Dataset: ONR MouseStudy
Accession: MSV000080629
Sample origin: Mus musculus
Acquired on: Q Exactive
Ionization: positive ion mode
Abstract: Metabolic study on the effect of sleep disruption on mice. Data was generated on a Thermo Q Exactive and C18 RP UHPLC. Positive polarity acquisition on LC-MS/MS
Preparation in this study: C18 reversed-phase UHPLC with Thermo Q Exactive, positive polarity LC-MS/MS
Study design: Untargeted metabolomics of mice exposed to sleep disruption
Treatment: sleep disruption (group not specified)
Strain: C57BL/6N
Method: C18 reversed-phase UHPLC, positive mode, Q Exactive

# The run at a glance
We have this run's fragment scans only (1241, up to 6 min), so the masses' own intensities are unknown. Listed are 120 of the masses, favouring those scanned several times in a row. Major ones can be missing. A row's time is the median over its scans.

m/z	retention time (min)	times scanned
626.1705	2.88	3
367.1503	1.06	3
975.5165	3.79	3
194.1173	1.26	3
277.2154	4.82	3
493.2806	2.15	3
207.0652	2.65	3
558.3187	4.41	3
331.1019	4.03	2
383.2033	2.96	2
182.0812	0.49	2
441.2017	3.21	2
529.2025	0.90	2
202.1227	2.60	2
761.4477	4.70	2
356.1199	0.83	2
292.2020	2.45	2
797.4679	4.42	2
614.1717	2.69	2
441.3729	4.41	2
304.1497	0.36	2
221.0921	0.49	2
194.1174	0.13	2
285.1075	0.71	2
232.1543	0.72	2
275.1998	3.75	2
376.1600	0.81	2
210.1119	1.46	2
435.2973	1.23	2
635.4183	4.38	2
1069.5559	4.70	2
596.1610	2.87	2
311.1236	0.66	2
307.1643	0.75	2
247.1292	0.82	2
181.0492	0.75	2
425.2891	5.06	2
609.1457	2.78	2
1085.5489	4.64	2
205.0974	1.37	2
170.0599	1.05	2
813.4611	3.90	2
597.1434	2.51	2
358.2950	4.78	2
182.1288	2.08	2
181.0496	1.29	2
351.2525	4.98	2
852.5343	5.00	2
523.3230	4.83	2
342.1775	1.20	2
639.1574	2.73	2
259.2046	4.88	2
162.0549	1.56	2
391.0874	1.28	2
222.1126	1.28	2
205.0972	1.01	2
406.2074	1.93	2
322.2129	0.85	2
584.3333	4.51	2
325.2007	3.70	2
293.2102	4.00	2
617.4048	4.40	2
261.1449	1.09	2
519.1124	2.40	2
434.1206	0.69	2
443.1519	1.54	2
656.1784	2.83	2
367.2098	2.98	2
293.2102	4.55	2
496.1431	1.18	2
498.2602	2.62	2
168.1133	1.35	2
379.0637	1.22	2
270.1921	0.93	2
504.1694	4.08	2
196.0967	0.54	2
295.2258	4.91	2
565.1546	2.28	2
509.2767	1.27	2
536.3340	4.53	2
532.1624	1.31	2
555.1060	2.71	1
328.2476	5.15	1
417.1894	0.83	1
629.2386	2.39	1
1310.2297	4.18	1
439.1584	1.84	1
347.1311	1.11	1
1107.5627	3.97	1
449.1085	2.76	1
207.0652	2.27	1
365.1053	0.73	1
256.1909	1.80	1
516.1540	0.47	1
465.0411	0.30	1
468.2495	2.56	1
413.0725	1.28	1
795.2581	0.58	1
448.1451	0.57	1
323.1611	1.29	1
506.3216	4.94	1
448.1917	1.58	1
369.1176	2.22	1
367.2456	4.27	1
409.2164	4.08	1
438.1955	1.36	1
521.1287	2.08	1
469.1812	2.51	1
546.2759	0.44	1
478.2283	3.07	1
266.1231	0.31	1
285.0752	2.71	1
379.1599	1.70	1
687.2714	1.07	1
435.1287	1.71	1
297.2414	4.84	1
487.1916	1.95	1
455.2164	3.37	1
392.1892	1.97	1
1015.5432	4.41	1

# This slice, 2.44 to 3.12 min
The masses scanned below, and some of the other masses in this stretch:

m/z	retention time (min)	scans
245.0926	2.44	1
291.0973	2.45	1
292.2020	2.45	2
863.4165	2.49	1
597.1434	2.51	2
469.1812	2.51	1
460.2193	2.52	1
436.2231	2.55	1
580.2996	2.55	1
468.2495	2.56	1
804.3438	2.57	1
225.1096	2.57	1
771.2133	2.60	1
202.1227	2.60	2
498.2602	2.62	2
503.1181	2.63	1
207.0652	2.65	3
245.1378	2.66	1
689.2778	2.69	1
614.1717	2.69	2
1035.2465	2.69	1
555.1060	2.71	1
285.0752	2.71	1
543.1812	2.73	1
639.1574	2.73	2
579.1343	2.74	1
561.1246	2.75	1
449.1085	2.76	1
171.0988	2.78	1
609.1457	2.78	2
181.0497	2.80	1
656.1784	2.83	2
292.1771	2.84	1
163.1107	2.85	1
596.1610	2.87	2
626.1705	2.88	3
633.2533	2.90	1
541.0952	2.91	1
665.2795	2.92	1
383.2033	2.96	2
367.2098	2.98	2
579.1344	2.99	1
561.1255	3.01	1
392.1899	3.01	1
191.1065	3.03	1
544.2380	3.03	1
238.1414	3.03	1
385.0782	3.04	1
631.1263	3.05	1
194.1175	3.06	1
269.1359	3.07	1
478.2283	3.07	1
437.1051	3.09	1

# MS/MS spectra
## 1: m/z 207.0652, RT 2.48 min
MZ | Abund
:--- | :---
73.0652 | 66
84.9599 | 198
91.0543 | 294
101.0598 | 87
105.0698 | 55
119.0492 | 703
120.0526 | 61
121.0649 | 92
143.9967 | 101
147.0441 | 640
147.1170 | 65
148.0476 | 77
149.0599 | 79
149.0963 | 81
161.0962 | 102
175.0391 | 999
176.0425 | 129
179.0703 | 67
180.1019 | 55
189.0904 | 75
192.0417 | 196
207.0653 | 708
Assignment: The ion is C11H11O4+. Confidence 1.00. Likely class: Cinnamic acids and derivatives.
Annotated peaks: 207.0653: C11H11O4+ (precursor); 192.0417: C10H8O4+•; 179.0703: C10H11O3+ (CO lost); 175.0391: C10H7O3+ (CH4O lost); 149.0599: C9H9O2+ (C2H2O2 lost); 147.0441: C9H7O2+ (C2H4O2 lost); 121.0649: C8H9O+ (C3H2O3 lost); 119.0492: C8H7O+ (C3H4O3 lost); 105.0698: C8H9+; 91.0543: C7H7+

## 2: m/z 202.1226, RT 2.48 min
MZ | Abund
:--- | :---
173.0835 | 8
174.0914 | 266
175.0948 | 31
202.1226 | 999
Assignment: The ion is C13H16NO+. Confidence 0.99. Likely class: Quinolines and derivatives.
Chance of each structure for C13H15NO [M+H]+: 6-ethoxy-2,4-dimethylquinoline, CCOc1ccc2nc(C)cc(C)c2c1 0.26; not listed 0.74
Annotated peaks: 202.1226: C13H16NO+ (precursor); 174.0914: C11H12NO+ (C2H4 lost)

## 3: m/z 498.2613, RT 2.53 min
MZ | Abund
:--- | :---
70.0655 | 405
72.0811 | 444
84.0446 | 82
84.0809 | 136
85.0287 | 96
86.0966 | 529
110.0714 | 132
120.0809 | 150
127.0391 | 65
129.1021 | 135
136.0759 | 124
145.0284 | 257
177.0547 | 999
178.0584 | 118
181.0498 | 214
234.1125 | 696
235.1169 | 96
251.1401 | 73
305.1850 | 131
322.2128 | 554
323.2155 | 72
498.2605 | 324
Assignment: Ion C27H36N3O6+, likely [M+H]+ of C27H35N3O6; structure open. Confidence 0.96.
Chance of each structure for C27H35N3O6 [M+H]+: Di-feruloyl-spermidine, COc1cc(C=CC(=O)NCCCCNCCCNC(=O)C=Cc2ccc(O)c(OC)c2)ccc1O 0.12; COc1cc(C=CC(=O)NCCCN(CCCCN)C(=O)C=Cc2ccc(O)c(OC)c2)ccc1O 0.05; COc1cc(C=CC(=O)NCCCCN(CCCN)C(=O)C=Cc2ccc(O)c(OC)c2)ccc1O 0.04; not listed 0.79
Annotated peaks: 498.2605: C27H36N3O6+ (precursor); 322.2128: C17H28N3O3+; 305.1850: C17H25N2O3+; 251.1401: C13H19N2O3+; 234.1125: C13H16NO3+; 181.0498: C9H9O4+; 177.0547: C10H9O3+; 145.0284: C9H5O2+; 136.0759: C8H10NO+; 129.1021: C6H13N2O+; 127.0391: C6H7O3+; 120.0809: C8H10N+; 110.0714: C5H8N3+; 86.0966: C5H12N+; 85.0287: C4H5O2+; 84.0809: C5H10N+; 84.0446: C4H6NO+; 72.0811: C4H10N+; 70.0655: C4H8N+

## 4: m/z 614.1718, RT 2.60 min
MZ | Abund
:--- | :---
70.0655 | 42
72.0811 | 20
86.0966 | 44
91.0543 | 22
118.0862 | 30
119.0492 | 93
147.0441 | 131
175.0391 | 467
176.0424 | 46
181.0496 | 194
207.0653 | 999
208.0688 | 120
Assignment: The ion is C26H32NO16+. Confidence 0.94.
Annotated peaks: 207.0653: C11H11O4+; 181.0496: C9H9O4+; 175.0391: C10H7O3+; 147.0441: C9H7O2+; 119.0492: C8H7O+

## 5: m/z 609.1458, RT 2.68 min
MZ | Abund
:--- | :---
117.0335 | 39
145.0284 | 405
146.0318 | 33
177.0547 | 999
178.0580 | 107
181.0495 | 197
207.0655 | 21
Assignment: Ion formula probably C27H29O16+. Confidence 0.73.
Annotated peaks: 181.0495: C9H9O4+; 177.0547: C10H9O3+; 145.0284: C9H5O2+

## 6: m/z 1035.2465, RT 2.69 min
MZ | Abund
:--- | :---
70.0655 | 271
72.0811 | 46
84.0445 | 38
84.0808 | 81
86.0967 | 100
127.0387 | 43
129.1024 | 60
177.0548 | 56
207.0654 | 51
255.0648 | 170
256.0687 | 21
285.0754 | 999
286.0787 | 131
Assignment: By mass alone: 86.0967 C5H12N+, 84.0808 C5H10N+, 70.0655 C4H8N+. Possible markers: 70.0655 (proline immonium). No formula scored well. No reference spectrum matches.

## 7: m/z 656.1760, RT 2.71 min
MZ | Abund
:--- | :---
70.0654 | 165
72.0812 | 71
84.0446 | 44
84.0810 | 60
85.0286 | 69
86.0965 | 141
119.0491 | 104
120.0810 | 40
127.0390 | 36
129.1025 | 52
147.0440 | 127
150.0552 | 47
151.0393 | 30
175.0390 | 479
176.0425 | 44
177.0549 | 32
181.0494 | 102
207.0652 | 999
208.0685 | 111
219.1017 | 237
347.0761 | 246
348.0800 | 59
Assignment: Ion formula probably C28H34NO17+. Confidence 0.80.
Annotated peaks: 347.0761: C17H15O8+; 219.1017: C13H15O3+; 207.0652: C11H11O4+; 181.0494: C9H9O4+; 175.0390: C10H7O3+; 150.0552: C8H8NO2+; 147.0440: C9H7O2+; 119.0491: C8H7O+; 85.0286: C4H5O2+

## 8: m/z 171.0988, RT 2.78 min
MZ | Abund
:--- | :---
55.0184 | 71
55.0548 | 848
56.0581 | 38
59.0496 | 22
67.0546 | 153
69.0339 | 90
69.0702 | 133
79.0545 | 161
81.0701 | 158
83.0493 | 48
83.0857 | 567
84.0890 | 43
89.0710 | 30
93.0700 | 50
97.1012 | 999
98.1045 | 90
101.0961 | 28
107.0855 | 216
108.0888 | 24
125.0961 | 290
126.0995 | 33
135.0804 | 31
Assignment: No formula scored well. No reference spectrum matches.

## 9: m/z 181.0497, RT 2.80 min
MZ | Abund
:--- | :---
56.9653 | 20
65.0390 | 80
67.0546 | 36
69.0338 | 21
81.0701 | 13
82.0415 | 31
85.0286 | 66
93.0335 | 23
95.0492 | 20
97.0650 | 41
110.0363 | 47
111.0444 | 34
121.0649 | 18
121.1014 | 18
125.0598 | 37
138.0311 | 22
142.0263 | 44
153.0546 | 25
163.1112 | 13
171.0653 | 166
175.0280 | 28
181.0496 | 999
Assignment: Tentatively Syringic acid, COc1cc(C(=O)O)cc(OC)c1O (C9H10O5, [M+H-H2O]+). Confidence 0.56.
Chance of each structure for C9H10O5 [M+H-H2O]+: Syringic acid, COc1cc(C(=O)O)cc(OC)c1O 0.56; 3-Hydroxy-4,5-dimethoxybenzoic acid, COc1cc(C(=O)O)cc(O)c1OC 0.05; not listed 0.39
Annotated peaks: 181.0496: C9H9O4+ (precursor); 153.0546: C8H9O3+ (CO lost); 142.0263: C6H6O4+•; 138.0311: C7H6O3+•; 125.0598: C7H9O2+ (C2O2 lost); 111.0444: C6H7O2+ (C3H2O2 lost); 110.0363: C6H6O2+•; 97.0650: C6H9O+ (C3O3 lost); 95.0492: C6H7O+ (C3H2O3 lost); 93.0335: C6H5O+ (C3H4O3 lost); 85.0286: C4H5O2+ (C5H4O2 lost); 81.0701: C6H9+ (C3O4 lost); 69.0338: C4H5O+; 67.0546: C5H7+; 65.0390: C5H5+

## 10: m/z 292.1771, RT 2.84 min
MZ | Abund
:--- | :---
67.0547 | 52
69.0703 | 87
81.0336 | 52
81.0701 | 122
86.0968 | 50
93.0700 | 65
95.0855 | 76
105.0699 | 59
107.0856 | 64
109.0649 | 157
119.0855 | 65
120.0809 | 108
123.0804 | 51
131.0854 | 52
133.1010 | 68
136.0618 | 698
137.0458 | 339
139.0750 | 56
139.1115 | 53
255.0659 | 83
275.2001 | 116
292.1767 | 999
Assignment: By mass alone: 133.1010 C10H13+, 131.0854 C10H11+, 120.0809 C8H10N+, 119.0855 C9H11+, 107.0856 C8H11+, 105.0699 C8H9+, 95.0855 C7H11+, 93.0700 C7H9+, 86.0968 C5H12N+, 81.0701 C6H9+, 69.0703 C5H9+, 67.0547 C5H7+. Possible markers: 120.0809 (phenylalanine immonium). No formula scored well. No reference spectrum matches.

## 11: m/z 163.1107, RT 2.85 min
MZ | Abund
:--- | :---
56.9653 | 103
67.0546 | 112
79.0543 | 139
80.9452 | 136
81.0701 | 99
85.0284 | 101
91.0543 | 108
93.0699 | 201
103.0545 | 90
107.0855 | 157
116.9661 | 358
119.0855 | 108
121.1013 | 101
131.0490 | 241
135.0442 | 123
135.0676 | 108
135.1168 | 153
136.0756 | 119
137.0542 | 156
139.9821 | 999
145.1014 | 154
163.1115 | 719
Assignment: Ion formula probably C11H15O+. A better scan would help confirm this.

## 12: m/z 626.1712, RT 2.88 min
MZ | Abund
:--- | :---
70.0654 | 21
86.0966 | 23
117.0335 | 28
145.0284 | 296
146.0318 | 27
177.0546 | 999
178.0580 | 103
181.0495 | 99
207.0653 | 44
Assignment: Ion C27H32NO16+, likely [M+NH4]+ of C27H28O16; structure open. Confidence 0.75.
Annotated peaks: 207.0653: C11H11O4+; 181.0495: C9H9O4+; 177.0546: C10H9O3+; 145.0284: C9H5O2+

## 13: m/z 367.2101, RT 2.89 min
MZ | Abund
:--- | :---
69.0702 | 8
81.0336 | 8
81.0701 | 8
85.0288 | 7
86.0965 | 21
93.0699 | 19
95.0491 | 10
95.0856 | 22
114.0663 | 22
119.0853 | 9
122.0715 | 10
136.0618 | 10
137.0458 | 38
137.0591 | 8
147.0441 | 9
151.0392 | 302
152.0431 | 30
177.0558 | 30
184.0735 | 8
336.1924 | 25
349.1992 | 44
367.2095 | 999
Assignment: Ion C20H31O6+, likely [M+H]+ of C20H30O6; structure open. A better scan would help confirm this. Confidence 0.76.
Annotated peaks: 367.2095: C20H31O6+ (precursor); 349.1992: C20H29O5+ (H2O lost); 177.0558: C10H9O3+; 151.0392: C8H7O3+; 95.0856: C7H11+; 93.0699: C7H9+

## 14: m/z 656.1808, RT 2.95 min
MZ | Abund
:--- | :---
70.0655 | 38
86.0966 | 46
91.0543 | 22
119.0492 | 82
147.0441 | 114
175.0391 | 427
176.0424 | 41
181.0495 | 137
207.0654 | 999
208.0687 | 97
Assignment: Ion C28H34NO17+, likely [M+NH4]+ of C28H30O17; structure open. Confidence 0.75. Likely class: Organooxygen compounds.
Annotated peaks: 207.0654: C11H11O4+; 181.0495: C9H9O4+; 175.0391: C10H7O3+; 147.0441: C9H7O2+; 119.0492: C8H7O+

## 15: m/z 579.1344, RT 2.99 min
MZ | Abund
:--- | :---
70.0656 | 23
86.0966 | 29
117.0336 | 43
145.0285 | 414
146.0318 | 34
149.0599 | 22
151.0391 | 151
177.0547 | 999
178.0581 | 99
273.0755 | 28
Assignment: Ion formula probably C26H27O15+. Confidence 0.79.
Annotated peaks: 177.0547: C10H9O3+; 151.0391: C8H7O3+; 145.0285: C9H5O2+; 117.0336: C8H5O+

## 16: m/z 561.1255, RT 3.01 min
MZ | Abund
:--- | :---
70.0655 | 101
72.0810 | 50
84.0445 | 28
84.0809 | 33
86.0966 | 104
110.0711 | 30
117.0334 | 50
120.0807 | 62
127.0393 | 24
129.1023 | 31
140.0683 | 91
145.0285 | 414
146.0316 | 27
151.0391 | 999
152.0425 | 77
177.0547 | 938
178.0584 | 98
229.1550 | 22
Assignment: By mass alone: 120.0807 C8H10N+, 86.0966 C5H12N+, 72.0810 C4H10N+, 70.0655 C4H8N+. No formula scored well. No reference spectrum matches.

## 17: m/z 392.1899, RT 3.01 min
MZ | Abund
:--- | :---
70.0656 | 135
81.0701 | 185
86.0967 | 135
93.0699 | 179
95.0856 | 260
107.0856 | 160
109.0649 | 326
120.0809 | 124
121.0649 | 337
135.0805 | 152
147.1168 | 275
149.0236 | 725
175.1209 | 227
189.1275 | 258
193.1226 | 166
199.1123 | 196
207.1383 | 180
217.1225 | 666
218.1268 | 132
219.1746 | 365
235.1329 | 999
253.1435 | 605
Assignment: Ion formula probably C17H30NO9+. Confidence 0.68.
Annotated peaks: 253.1435: C14H21O4+; 235.1329: C14H19O3+; 219.1746: C15H23O+; 217.1225: C14H17O2+; 207.1383: C13H19O2+; 199.1123: C14H15O+; 193.1226: C12H17O2+; 189.1275: C13H17O+; 149.0236: C8H5O3+; 147.1168: C11H15+; 135.0805: C9H11O+; 121.0649: C8H9O+; 109.0649: C7H9O+; 107.0856: C8H11+; 95.0856: C7H11+; 93.0699: C7H9+; 81.0701: C6H9+

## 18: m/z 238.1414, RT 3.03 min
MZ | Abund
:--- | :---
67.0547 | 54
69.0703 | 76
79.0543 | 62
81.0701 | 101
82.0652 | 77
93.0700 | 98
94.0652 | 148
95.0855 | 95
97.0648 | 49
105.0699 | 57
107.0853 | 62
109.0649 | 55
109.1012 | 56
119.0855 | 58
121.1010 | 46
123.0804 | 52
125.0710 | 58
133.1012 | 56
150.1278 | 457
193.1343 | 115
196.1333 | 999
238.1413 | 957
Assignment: By mass alone: 109.1012 C8H13+, 95.0855 C7H11+, 82.0652 C5H8N+, 81.0701 C6H9+, 69.0703 C5H9+, 67.0547 C5H7+. Tentative formulas, best first: C11H21NNaO3+ 0.12. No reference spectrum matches.

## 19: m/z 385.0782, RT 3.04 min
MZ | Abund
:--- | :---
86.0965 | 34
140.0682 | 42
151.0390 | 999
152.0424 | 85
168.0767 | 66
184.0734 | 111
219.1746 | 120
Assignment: Tentative formulas, best first: C17H13N4O7+ 0.18. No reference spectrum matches.

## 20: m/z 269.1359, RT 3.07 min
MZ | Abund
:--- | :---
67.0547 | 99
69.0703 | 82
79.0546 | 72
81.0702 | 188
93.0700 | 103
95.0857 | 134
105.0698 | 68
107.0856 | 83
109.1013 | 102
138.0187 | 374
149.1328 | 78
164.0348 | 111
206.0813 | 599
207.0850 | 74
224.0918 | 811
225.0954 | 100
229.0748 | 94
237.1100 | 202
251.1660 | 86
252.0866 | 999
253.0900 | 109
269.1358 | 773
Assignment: The ion is C12H22NaO5+. A better scan would help confirm this. Some main peaks are unassigned, so the spectrum may be mixed.

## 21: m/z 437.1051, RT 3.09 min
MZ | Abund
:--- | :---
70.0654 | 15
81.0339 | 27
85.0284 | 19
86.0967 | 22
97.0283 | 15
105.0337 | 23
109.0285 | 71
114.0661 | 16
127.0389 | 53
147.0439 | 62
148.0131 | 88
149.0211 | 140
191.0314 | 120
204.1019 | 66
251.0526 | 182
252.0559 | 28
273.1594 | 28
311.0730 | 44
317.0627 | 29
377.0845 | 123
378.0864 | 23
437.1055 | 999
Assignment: Precursor loses C2H4O2 to 377.0845. By mass alone: 86.0967 C5H12N+, 85.0284 C4H5O2+, 81.0339 C5H5O+, 70.0654 C4H8N+. No formula scored well. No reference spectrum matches.

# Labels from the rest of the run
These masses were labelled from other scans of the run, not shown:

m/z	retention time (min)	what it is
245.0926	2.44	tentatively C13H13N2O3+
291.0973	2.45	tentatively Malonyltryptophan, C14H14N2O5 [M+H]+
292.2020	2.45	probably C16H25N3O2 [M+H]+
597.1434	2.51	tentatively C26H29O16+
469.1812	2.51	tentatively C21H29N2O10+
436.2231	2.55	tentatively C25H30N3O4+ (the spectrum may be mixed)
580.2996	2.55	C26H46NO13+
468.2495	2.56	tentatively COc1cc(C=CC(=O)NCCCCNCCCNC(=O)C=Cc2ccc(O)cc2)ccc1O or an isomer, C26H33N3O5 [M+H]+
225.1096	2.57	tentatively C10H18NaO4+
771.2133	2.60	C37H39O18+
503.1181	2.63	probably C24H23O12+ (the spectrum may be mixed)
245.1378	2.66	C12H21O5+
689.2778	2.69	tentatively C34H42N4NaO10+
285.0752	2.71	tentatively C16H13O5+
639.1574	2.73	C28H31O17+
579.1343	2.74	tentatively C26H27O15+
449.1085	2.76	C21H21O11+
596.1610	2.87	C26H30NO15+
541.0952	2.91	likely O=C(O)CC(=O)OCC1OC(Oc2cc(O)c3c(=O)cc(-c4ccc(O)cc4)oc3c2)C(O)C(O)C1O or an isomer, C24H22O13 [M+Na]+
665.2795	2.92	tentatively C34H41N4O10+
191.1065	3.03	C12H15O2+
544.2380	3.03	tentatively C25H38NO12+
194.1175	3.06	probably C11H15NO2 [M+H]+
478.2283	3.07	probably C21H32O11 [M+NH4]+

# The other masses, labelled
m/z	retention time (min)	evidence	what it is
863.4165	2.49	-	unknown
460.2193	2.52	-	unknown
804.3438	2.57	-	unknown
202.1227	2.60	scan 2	C13H16NO+
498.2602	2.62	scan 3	probably C27H35N3O6 [M+H]+
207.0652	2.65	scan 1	C11H11O4+
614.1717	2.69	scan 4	C26H32NO16+
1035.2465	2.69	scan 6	unknown
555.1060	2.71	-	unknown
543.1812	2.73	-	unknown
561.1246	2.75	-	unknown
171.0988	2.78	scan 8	unknown
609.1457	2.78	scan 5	tentatively C27H29O16+
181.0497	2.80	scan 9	tentatively Syringic acid, C9H10O5 [M+H-H2O]+
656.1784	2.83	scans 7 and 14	probably C28H30O17 [M+NH4]+
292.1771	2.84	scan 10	unknown
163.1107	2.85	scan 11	tentatively C11H15O+
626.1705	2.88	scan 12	probably C27H28O16 [M+NH4]+
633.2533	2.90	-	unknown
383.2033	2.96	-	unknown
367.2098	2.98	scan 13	probably C20H30O6 [M+H]+
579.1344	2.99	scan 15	tentatively C26H27O15+
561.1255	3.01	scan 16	unknown
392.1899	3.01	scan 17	tentatively C17H30NO9+
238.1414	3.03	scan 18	unknown
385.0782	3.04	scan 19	unknown
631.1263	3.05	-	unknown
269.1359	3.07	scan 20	probably C12H22NaO5+ (the spectrum may be mixed)
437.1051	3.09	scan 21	unknown